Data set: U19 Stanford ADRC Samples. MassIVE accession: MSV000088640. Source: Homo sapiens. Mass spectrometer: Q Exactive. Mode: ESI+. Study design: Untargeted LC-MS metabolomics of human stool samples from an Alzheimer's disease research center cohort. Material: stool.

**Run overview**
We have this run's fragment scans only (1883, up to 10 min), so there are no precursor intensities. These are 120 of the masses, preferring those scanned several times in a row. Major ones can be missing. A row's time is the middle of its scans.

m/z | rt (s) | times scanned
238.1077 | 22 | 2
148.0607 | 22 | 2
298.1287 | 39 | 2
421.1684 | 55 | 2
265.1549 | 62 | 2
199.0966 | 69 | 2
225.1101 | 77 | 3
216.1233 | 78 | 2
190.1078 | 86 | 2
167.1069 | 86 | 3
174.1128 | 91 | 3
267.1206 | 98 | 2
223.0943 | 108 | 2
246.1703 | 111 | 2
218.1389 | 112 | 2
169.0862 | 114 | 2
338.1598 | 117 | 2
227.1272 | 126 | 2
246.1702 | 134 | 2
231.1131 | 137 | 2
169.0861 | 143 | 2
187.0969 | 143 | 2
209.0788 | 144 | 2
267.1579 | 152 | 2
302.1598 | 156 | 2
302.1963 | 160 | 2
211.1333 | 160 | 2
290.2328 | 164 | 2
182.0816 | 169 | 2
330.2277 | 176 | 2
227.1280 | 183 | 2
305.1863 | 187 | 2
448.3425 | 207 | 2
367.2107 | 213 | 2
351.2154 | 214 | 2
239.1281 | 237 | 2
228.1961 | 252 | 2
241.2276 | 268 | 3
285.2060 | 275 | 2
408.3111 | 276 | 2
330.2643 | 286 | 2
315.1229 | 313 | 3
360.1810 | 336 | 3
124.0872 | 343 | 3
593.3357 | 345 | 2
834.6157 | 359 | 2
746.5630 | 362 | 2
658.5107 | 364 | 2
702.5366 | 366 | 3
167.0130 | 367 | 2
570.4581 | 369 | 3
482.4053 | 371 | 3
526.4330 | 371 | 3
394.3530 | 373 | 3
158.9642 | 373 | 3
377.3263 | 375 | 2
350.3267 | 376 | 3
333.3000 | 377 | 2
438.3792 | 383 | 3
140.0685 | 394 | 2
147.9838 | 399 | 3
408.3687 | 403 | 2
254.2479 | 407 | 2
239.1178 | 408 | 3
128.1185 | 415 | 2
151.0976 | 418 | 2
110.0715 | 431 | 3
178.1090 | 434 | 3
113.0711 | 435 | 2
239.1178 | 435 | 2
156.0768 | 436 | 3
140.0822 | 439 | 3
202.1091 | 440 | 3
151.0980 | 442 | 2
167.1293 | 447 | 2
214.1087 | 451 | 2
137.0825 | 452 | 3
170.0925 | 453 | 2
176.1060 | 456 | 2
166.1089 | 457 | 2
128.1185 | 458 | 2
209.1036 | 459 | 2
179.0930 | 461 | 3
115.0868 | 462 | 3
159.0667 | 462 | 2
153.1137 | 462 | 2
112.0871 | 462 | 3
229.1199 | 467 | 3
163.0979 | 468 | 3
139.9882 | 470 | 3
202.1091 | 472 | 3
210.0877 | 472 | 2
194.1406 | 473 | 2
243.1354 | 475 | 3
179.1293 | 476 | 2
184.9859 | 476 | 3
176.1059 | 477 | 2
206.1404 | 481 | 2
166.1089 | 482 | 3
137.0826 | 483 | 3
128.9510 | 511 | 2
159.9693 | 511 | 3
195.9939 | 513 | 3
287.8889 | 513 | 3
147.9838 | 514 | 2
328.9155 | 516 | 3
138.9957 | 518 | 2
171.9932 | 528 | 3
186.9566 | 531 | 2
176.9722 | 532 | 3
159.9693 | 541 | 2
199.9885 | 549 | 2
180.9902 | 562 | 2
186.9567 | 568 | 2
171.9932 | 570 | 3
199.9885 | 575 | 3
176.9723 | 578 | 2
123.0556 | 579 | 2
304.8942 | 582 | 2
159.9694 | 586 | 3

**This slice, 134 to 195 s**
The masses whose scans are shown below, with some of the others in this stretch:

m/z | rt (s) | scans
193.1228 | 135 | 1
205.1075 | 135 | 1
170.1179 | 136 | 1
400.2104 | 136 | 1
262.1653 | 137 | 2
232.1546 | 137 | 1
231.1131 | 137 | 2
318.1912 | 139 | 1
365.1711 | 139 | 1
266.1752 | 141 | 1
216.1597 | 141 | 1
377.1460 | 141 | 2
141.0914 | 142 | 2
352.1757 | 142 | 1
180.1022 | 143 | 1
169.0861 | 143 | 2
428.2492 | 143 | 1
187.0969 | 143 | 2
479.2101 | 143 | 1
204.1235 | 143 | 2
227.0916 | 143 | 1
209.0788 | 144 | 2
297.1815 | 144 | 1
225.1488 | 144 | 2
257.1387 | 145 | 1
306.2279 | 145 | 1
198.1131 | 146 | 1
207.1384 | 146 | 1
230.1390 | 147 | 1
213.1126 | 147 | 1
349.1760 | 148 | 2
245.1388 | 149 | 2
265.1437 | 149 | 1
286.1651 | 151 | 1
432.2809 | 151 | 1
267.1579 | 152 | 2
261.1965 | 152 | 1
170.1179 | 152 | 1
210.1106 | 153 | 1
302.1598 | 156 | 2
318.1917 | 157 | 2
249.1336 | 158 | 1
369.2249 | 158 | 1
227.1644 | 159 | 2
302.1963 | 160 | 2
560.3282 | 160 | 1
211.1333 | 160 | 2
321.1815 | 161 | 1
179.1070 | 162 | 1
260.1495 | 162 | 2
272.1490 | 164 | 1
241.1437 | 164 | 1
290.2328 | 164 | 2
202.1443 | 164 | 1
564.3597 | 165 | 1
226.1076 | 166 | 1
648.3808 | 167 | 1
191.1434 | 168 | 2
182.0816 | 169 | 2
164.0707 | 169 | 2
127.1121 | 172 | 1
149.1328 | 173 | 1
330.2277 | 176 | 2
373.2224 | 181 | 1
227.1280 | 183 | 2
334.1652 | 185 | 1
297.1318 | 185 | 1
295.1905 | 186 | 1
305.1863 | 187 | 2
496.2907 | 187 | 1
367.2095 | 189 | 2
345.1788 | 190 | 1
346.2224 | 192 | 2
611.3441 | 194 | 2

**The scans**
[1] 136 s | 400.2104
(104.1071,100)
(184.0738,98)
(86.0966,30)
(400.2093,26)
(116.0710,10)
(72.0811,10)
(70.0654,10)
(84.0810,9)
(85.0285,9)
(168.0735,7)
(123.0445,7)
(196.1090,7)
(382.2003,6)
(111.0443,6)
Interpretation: C16H35NO8P+; most likely C16H34NO8P as [M+H]+. No structure assigned. Likely class: Glycerophospholipids.
Assigned peaks: 70.0654 C4H8N+ | 72.0811 C4H10N+ | 84.0810 C5H10N+ | 85.0285 C4H5O2+ | 86.0966 C5H12N+ | 104.1071 C5H14NO+ | 111.0443 C6H7O2+ | 116.0710 C5H10NO2+ | 123.0445 C7H7O2+ | 184.0738 C5H15NO4P+ | 382.2003 C16H33NO7P+ (H2O lost) | 400.2093 precursor

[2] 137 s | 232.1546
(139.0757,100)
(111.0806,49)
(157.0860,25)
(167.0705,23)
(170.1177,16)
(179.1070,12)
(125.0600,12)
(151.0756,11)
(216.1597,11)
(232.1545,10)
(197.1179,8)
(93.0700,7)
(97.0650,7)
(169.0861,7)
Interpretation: C11H22NO4+; most likely C11H18O4 as [M+NH4]+. No structure assigned.
Assigned peaks: 93.0700 C7H9+ | 97.0650 C6H9O+ | 111.0806 C7H11O+ | 125.0600 C7H9O2+ | 139.0757 C8H11O2+ | 151.0756 C9H11O2+ | 157.0860 C8H13O3+ (C3H9NO lost) | 169.0861 C9H13O3+ | 170.1177 C9H16NO2+ (C2H6O2 lost) | 179.1070 C11H15O2+ (2 H2O + NH3 lost) | 197.1179 C11H17O3+ (H2O + NH3 lost) | 232.1545 precursor

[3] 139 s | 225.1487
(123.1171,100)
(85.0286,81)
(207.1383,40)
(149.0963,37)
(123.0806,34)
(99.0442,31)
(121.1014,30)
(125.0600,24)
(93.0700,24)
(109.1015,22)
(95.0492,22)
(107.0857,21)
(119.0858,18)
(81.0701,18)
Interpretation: C13H21O3+; most likely C13H20O3 as [M+H]+. No structure assigned.
Assigned peaks: 81.0701 C6H9+ | 85.0286 C4H5O2+ | 93.0700 C7H9+ | 95.0492 C6H7O+ | 99.0442 C5H7O2+ | 107.0857 C8H11+ | 109.1015 C8H13+ | 119.0858 C9H11+ | 121.1014 C9H13+ | 123.0806 C8H11O+ | 123.1171 C9H15+ | 125.0600 C7H9O2+ | 149.0963 C10H13O+ (C3H8O2 lost) | 207.1383 C13H19O2+ (H2O lost)

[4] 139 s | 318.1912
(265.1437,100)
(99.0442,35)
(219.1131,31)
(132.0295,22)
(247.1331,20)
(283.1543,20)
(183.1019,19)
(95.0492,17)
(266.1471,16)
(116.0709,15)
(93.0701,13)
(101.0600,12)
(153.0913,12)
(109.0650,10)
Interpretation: The ion is C15H28NO6+.
Assigned peaks: 93.0701 C7H9+ | 95.0492 C6H7O+ | 99.0442 C5H7O2+ | 101.0600 C5H9O2+ | 109.0650 C7H9O+ | 153.0913 C9H13O2+ | 183.1019 C10H15O3+ | 247.1331 C15H19O3+ | 265.1437 C15H21O4+ (2 H2O + NH3 lost) | 283.1543 C15H23O5+ (H2O + NH3 lost)

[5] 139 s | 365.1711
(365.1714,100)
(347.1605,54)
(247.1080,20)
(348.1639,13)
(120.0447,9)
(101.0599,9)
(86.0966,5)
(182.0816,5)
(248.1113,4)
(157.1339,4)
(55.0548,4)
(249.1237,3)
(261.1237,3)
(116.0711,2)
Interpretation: The ion is C18H25N2O6+.
Assigned peaks: 55.0548 C4H7+ | 86.0966 C5H12N+ | 101.0599 C5H9O2+ | 116.0711 C5H10NO2+ | 120.0447 C7H6NO+ | 157.1339 C8H17N2O+ | 182.0816 C9H12NO3+ | 247.1080 C13H15N2O3+ | 249.1237 C13H17N2O3+ | 261.1237 C14H17N2O3+ | 347.1605 C18H23N2O5+ (H2O lost) | 365.1714 precursor

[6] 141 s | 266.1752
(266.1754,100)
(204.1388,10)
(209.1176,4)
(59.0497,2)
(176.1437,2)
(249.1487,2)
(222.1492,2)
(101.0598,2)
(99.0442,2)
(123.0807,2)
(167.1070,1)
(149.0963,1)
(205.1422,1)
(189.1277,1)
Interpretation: The ion is C15H24NO3+.
Assigned peaks: 59.0497 C3H7O+ | 99.0442 C5H7O2+ | 101.0598 C5H9O2+ | 123.0807 C8H11O+ | 149.0963 C10H13O+ | 167.1070 C10H15O2+ (C5H9NO lost) | 176.1437 C12H18N+ (C3H6O3 lost) | 189.1277 C13H17O+ (C2H7NO2 lost) | 204.1388 C13H18NO+ (C2H6O2 lost) | 209.1176 C12H17O3+ (C3H7N lost) | 222.1492 C13H20NO2+ (C2H4O lost) | 249.1487 C15H21O3+ (NH3 lost) | 266.1754 precursor

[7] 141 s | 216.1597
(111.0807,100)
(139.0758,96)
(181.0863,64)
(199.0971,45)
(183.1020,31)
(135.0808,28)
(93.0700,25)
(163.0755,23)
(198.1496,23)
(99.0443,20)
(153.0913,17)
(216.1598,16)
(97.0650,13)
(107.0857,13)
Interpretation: C11H22NO3+; most likely C11H21NO3 as [M+H]+. No structure assigned.
Assigned peaks: 93.0700 C7H9+ | 97.0650 C6H9O+ | 99.0443 C5H7O2+ | 107.0857 C8H11+ | 111.0807 C7H11O+ | 135.0808 C9H11O+ | 139.0758 C8H11O2+ | 153.0913 C9H13O2+ | 198.1496 C11H20NO2+ (H2O lost) | 216.1598 precursor

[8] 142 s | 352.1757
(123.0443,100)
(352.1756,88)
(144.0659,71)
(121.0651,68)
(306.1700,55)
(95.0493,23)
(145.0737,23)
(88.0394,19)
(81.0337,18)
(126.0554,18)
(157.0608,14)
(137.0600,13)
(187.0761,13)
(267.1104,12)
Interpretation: The ion is C18H26NO6+.
Assigned peaks: 81.0337 C5H5O+ | 88.0394 C3H6NO2+ | 95.0493 C6H7O+ | 121.0651 C8H9O+ | 123.0443 C7H7O2+ | 126.0554 C6H8NO2+ | 137.0600 C8H9O2+ | 144.0659 C6H10NO3+ | 187.0761 C12H11O2+ | 267.1104 C13H17NO5+• | 306.1700 C17H24NO4+ (CH2O2 lost) | 352.1756 precursor

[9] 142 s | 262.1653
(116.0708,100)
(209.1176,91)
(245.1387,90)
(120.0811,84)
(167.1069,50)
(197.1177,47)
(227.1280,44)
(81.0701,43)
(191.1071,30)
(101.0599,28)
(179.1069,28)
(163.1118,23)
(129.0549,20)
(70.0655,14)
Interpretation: The ion is C12H24NO5+.
Assigned peaks: 81.0701 C6H9+ | 101.0599 C5H9O2+ | 129.0549 C6H9O3+ | 163.1118 C11H15O+ | 167.1069 C10H15O2+ | 179.1069 C11H15O2+ | 191.1071 C12H15O2+ | 197.1177 C11H17O3+ | 209.1176 C12H17O3+ (2 H2O + NH3 lost) | 227.1280 C12H19O4+ (H2O + NH3 lost) | 245.1387 C12H21O5+ (NH3 lost)

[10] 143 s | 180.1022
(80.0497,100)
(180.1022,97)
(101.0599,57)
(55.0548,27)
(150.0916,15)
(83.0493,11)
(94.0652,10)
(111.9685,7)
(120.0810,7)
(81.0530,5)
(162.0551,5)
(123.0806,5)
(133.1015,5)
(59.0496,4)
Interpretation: The ion is C10H14NO2+.
Assigned peaks: 55.0548 C4H7+ | 59.0496 C3H7O+ | 80.0497 C5H6N+ | 83.0493 C5H7O+ (C5H7NO lost) | 94.0652 C6H8N+ (C4H6O2 lost) | 101.0599 C5H9O2+ (C5H5N lost) | 120.0810 C8H10N+ (C2H4O2 lost) | 123.0806 C8H11O+ (C2H3NO lost) | 150.0916 C9H12NO+ (CH2O lost) | 180.1022 precursor

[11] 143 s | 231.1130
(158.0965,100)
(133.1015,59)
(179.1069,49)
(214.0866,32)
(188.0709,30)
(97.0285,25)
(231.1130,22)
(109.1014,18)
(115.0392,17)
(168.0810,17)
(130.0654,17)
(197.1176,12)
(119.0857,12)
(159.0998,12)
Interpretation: The ion is C13H15N2O2+.
Assigned peaks: 97.0285 C5H5O2+ | 119.0857 C9H11+ | 130.0654 C9H8N+ | 133.1015 C10H13+ (C3H2N2O2 lost) | 158.0965 C11H12N+ (C2H3NO2 lost) | 168.0810 C12H10N+ (CH5NO2 lost) | 188.0709 C11H10NO2+ (C2H5N lost) | 214.0866 C13H12NO2+ (NH3 lost) | 231.1130 precursor

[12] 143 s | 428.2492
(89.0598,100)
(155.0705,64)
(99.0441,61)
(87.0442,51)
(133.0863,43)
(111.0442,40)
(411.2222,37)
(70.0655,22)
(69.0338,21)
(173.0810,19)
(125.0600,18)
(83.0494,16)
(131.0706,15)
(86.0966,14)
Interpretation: The ion is C18H38NO10+.
Assigned peaks: 69.0338 C4H5O+ | 83.0494 C5H7O+ | 87.0442 C4H7O2+ | 89.0598 C4H9O2+ | 99.0441 C5H7O2+ | 111.0442 C6H7O2+ | 125.0600 C7H9O2+ | 131.0706 C6H11O3+ | 133.0863 C6H13O3+ | 155.0705 C8H11O3+ | 173.0810 C8H13O4+ | 411.2222 C18H35O10+ (NH3 lost)

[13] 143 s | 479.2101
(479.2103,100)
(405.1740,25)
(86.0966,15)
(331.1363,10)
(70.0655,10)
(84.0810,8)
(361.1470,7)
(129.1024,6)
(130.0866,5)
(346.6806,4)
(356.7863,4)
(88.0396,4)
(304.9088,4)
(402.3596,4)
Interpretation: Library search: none. No formula scored well. Low-mass fragments fit 130.0866 C6H12NO2+, 129.1024 C6H13N2O+, 88.0396 C3H6NO2+, 86.0966 C5H12N+, 84.0810 C5H10N+, 70.0655 C4H8N+.

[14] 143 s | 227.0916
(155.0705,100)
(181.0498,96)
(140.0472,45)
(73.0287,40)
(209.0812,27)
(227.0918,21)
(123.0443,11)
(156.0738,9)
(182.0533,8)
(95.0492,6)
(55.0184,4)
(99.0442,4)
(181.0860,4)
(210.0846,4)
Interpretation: C11H15O5+; most likely C11H14O5 as [M+H]+. No structure assigned. Likely class: Organooxygen compounds.
Assigned peaks: 55.0184 C3H3O+ | 73.0287 C3H5O2+ | 95.0492 C6H7O+ | 99.0442 C5H7O2+ | 123.0443 C7H7O2+ | 140.0472 C7H8O3+• | 155.0705 C8H11O3+ (C3H4O2 lost) | 181.0498 C9H9O4+ (C2H6O lost) | 181.0860 C10H13O3+ (CH2O2 lost) | 209.0812 C11H13O4+ (H2O lost) | 227.0918 precursor
Candidates for C11H14O5 [M+H]+, with the chance of each: COc1cc(C(=O)CCO)cc(OC)c1O 44% | COc1cc(C(=O)CCO)cc(CO)c1O 3% | none of these 53%

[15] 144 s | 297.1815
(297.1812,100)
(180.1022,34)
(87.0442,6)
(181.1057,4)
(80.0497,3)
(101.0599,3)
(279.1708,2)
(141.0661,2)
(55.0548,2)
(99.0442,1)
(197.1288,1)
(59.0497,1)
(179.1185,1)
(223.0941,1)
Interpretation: The ion is C15H25N2O4+.
Assigned peaks: 55.0548 C4H7+ | 80.0497 C5H6N+ | 87.0442 C4H7O2+ | 101.0599 C5H9O2+ | 141.0661 C6H9N2O2+ | 180.1022 C10H14NO2+ | 279.1708 C15H23N2O3+ (H2O lost) | 297.1812 precursor

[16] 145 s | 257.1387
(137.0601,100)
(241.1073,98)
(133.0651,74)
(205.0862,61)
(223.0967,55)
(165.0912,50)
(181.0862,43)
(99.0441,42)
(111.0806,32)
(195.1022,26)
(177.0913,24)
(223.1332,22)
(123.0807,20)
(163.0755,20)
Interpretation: The ion is C13H21O5+.
Assigned peaks: 99.0441 C5H7O2+ | 111.0806 C7H11O+ | 123.0807 C8H11O+ | 133.0651 C9H9O+ | 137.0601 C8H9O2+ | 163.0755 C10H11O2+ | 165.0912 C10H13O2+ (C3H8O3 lost) | 177.0913 C11H13O2+ | 181.0862 C10H13O3+ (C3H8O2 lost) | 195.1022 C11H15O3+ (C2H6O2 lost) | 205.0862 C12H13O3+ | 223.0967 C12H15O4+ | 241.1073 C12H17O5+ (CH4 lost)

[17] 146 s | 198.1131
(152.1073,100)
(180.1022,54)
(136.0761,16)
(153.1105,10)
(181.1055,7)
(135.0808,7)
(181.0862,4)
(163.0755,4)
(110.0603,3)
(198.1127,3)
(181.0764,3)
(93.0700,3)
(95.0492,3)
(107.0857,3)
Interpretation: The ion is C10H16NO3+.
Assigned peaks: 135.0808 C9H11O+ (CH5NO2 lost) | 136.0761 C8H10NO+ (C2H6O2 lost) | 152.1073 C9H14NO+ (CH2O2 lost) | 180.1022 C10H14NO2+ (H2O lost) | 181.0862 C10H13O3+ (NH3 lost) | 198.1127 precursor

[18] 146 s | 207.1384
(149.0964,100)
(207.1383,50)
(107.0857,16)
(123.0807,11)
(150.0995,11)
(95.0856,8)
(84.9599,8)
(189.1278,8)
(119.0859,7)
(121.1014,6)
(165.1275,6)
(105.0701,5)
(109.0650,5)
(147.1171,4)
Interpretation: Appears at about the same time as scan 3, and together they fit one molecule, C13H20O3, as [M+H]+ there and [M+H-H2O]+ here. That would make the ion C13H19O2+.
Assigned peaks: 95.0856 C7H11+ | 105.0701 C8H9+ | 107.0857 C8H11+ | 109.0650 C7H9O+ (C6H10O lost) | 119.0859 C9H11+ (C4H8O2 lost) | 121.1014 C9H13+ (C4H6O2 lost) | 123.0807 C8H11O+ (C5H8O lost) | 149.0964 C10H13O+ (C3H6O lost) | 165.1275 C11H17O+ (C2H2O lost) | 189.1278 C13H17O+ (H2O lost) | 207.1383 precursor

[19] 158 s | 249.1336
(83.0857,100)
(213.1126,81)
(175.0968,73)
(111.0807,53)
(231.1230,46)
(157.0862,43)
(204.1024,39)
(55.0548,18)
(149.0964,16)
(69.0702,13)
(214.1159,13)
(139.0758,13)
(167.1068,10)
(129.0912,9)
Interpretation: Tentatively the lipid MG 8:1;O2 (C11H20O6, [M+H]+).
Assigned peaks: 55.0548 C4H7+ | 69.0702 C5H9+ | 83.0857 C6H11+ | 111.0807 C7H11O+ | 129.0912 C7H13O2+ | 139.0758 C8H11O2+ | 149.0964 C10H13O+ | 157.0862 C8H13O3+ (C3H8O3 lost) | 167.1068 C10H15O2+ | 175.0968 C8H15O4+ (C3H6O2 lost) | 213.1126 C11H17O4+ (2 H2O lost) | 231.1230 C11H19O5+ (H2O lost)

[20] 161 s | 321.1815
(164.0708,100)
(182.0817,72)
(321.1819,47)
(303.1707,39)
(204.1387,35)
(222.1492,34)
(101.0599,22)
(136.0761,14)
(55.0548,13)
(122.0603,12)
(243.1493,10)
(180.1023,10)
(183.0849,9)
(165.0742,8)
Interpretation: Ion formula probably C17H25N2O4+. This scan alone may not settle the call.
Assigned peaks: 55.0548 C4H7+ | 101.0599 C5H9O2+ | 122.0603 C7H8NO+ | 136.0761 C8H10NO+ | 164.0708 C9H10NO2+ | 180.1023 C10H14NO2+ | 182.0817 C9H12NO3+ | 204.1387 C13H18NO+ | 222.1492 C13H20NO2+ (C4H5NO2 lost) | 243.1493 C15H19N2O+ (C2H6O3 lost) | 303.1707 C17H23N2O3+ (H2O lost) | 321.1819 precursor

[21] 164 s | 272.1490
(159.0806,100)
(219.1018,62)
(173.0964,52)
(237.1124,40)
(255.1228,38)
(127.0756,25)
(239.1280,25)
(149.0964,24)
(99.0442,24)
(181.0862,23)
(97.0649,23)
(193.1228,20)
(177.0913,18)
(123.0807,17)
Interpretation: C13H22NO5+; most likely C13H18O5 as [M+NH4]+. No structure assigned.
Assigned peaks: 97.0649 C6H9O+ | 99.0442 C5H7O2+ | 123.0807 C8H11O+ | 127.0756 C7H11O2+ | 149.0964 C10H13O+ | 159.0806 C11H11O+ | 173.0964 C12H13O+ | 177.0913 C11H13O2+ | 181.0862 C10H13O3+ (C3H9NO2 lost) | 193.1228 C12H17O2+ (CH5NO3 lost) | 219.1018 C13H15O3+ (2 H2O + NH3 lost) | 237.1124 C13H17O4+ (H2O + NH3 lost) | 255.1228 C13H19O5+ (NH3 lost)

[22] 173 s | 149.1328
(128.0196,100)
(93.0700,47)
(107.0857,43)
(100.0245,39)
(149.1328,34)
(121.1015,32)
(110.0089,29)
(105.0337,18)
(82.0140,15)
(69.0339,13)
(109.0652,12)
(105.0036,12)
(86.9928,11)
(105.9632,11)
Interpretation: The ion is C11H17+. Much of the strong signal is not assigned to this ion.

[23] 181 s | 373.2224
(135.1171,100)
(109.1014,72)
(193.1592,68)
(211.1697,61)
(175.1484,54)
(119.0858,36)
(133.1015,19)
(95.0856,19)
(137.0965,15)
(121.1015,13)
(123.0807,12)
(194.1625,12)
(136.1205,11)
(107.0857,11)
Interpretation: C19H33O7+; most likely C19H32O7 as [M+H]+. No structure assigned. Likely class: Fatty Acyls.
Assigned peaks: 95.0856 C7H11+ | 107.0857 C8H11+ | 109.1014 C8H13+ | 119.0858 C9H11+ | 121.1015 C9H13+ | 123.0807 C8H11O+ | 133.1015 C10H13+ | 135.1171 C10H15+ | 137.0965 C9H13O+ | 175.1484 C13H19+ | 193.1592 C13H21O+ | 211.1697 C13H23O2+
Candidates for C19H32O7 [M+H]+, with the chance of each: CC1=CC(=O)CC(C)(C)C1CCC(C)OC1OC(CO)C(O)C(O)C1O 12% | none of these 88%

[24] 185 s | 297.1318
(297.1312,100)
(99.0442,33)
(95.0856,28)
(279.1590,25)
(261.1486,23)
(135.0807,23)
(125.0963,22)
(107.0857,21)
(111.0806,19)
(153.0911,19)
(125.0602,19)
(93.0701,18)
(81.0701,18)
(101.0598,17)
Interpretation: Ion formula probably C13H22NaO6+. This ion alone may not settle the call.
Assigned peaks: 81.0701 C6H9+ | 93.0701 C7H9+ | 95.0856 C7H11+ | 99.0442 C5H7O2+ | 101.0598 C5H9O2+ | 107.0857 C8H11+ | 111.0806 C7H11O+ | 125.0602 C7H9O2+ | 125.0963 C8H13O+ | 135.0807 C9H11O+ | 153.0911 C9H13O2+ | 297.1312 precursor

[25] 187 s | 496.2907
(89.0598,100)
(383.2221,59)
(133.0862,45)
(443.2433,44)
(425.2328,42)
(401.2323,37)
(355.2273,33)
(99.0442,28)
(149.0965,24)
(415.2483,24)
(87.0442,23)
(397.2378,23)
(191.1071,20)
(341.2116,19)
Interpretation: Ion formula probably C26H42NO8+.
Assigned peaks: 87.0442 C4H7O2+ | 89.0598 C4H9O2+ | 99.0442 C5H7O2+ | 133.0862 C6H13O3+ | 149.0965 C10H13O+ | 191.1071 C12H15O2+ | 355.2273 C23H31O3+ | 383.2221 C24H31O4+ | 397.2378 C25H33O4+ | 401.2323 C24H33O5+ | 415.2483 C25H35O5+ | 425.2328 C26H33O5+ | 443.2433 C26H35O6+ (2 H2O + NH3 lost)

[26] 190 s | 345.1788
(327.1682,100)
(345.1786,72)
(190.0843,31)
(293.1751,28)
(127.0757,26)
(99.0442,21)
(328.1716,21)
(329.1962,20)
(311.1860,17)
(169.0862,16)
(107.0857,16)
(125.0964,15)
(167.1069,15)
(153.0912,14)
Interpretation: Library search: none. Formula candidates: C17H26N2NaO4+, score 0.26. Precursor loses H2O to 327.1682. Low-mass fragments fit 127.0757 C7H11O2+, 125.0964 C8H13O+, 107.0857 C8H11+, 99.0442 C5H7O2+.

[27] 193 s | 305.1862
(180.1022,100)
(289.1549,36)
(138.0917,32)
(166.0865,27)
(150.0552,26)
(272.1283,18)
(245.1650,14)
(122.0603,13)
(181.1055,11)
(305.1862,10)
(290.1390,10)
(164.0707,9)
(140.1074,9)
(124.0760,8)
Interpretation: C17H25N2O3+; most likely C17H24N2O3 as [M+H]+. No structure assigned.
Assigned peaks: 122.0603 C7H8NO+ | 124.0760 C7H10NO+ | 138.0917 C8H12NO+ | 140.1074 C8H14NO+ | 150.0552 C8H8NO2+ | 164.0707 C9H10NO2+ | 166.0865 C9H12NO2+ | 180.1022 C10H14NO2+ | 245.1650 C15H21N2O+ (C2H4O2 lost) | 289.1549 C16H21N2O3+ (CH4 lost) | 305.1862 precursor

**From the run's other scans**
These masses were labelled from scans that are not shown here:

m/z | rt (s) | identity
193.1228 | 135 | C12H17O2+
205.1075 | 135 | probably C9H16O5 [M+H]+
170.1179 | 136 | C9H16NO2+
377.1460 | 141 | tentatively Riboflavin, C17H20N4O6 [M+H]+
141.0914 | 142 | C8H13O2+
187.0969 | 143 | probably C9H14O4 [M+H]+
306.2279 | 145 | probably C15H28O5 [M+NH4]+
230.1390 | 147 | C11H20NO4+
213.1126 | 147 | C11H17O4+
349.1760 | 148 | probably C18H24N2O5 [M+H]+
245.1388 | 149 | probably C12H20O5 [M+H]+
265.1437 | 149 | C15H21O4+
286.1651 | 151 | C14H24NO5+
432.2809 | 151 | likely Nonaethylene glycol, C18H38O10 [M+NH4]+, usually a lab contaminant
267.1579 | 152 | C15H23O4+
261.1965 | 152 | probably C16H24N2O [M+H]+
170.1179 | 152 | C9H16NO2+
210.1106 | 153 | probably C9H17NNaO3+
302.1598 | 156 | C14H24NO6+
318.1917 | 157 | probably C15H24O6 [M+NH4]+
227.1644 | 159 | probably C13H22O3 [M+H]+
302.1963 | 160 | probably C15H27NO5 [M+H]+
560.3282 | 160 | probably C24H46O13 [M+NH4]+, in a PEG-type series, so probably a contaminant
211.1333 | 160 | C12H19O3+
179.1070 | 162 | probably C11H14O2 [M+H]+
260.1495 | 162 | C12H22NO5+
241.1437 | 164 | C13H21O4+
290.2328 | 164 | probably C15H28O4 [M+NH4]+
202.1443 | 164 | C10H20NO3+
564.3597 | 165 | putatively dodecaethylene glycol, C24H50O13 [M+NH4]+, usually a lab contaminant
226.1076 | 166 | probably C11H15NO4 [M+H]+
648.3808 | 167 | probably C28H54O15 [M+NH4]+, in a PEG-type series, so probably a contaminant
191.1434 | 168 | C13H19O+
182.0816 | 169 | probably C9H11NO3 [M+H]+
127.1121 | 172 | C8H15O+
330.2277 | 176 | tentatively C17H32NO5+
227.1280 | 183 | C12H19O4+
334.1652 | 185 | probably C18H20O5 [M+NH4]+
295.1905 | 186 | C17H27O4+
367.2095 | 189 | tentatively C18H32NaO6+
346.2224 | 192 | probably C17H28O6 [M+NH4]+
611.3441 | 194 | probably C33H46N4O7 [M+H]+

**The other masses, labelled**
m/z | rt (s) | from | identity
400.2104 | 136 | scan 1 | probably C16H34NO8P [M+H]+
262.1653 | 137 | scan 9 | C12H24NO5+
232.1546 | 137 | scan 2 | probably C11H18O4 [M+NH4]+
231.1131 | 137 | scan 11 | C13H15N2O2+
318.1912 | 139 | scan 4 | C15H28NO6+
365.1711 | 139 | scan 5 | C18H25N2O6+
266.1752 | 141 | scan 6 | C15H24NO3+
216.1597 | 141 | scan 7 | probably C11H21NO3 [M+H]+
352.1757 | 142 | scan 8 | C18H26NO6+
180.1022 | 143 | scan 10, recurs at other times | C10H14NO2+ (perhaps background, or a peak's tail)
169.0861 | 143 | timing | probably [M+H-H2O]+ of the molecule that gives 187.0969 (C9H14O4)
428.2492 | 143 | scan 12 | C18H38NO10+, in a PEG-type series, so probably a contaminant
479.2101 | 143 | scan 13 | unknown
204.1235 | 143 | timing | probably [M+NH4]+ of the molecule that gives 187.0969 (C9H14O4)
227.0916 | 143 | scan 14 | probably C11H14O5 [M+H]+
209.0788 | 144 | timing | probably [M+Na]+ of the molecule that gives 187.0969 (C9H14O4)
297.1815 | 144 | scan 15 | C15H25N2O4+
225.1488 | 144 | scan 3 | probably C13H20O3 [M+H]+
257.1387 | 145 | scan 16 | C13H21O5+
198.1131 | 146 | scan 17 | C10H16NO3+
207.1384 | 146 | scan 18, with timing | probably [M+H-H2O]+ of the molecule that gives 225.1488 (C13H20O3)
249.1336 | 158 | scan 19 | tentatively MG 8:1;O2, C11H20O6 [M+H]+
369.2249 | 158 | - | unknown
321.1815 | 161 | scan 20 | tentatively C17H25N2O4+
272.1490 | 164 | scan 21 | probably C13H18O5 [M+NH4]+
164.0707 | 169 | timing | probably [M+H-H2O]+ of the molecule that gives 182.0816 (C9H11NO3)
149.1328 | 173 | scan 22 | probably C11H17+ (the spectrum may be mixed)
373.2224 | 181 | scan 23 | probably C19H32O7 [M+H]+
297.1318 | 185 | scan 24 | tentatively C13H22NaO6+
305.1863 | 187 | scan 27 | probably C17H24N2O3 [M+H]+
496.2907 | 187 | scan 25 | tentatively C26H42NO8+
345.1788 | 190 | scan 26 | unknown

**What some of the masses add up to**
- At 143 s, 4 masses probably come from one molecule, C9H14O4: 187.0969 [M+H]+, 209.0788 [M+Na]+, 204.1235 [M+NH4]+ and 169.0861 [M+H-H2O]+.
- At 144 s, 2 masses probably come from one molecule, C13H20O3: 225.1488 [M+H]+ and 207.1384 [M+H-H2O]+.
- At 169 s, 2 masses probably come from one molecule, C9H11NO3: 182.0816 [M+H]+ and 164.0707 [M+H-H2O]+.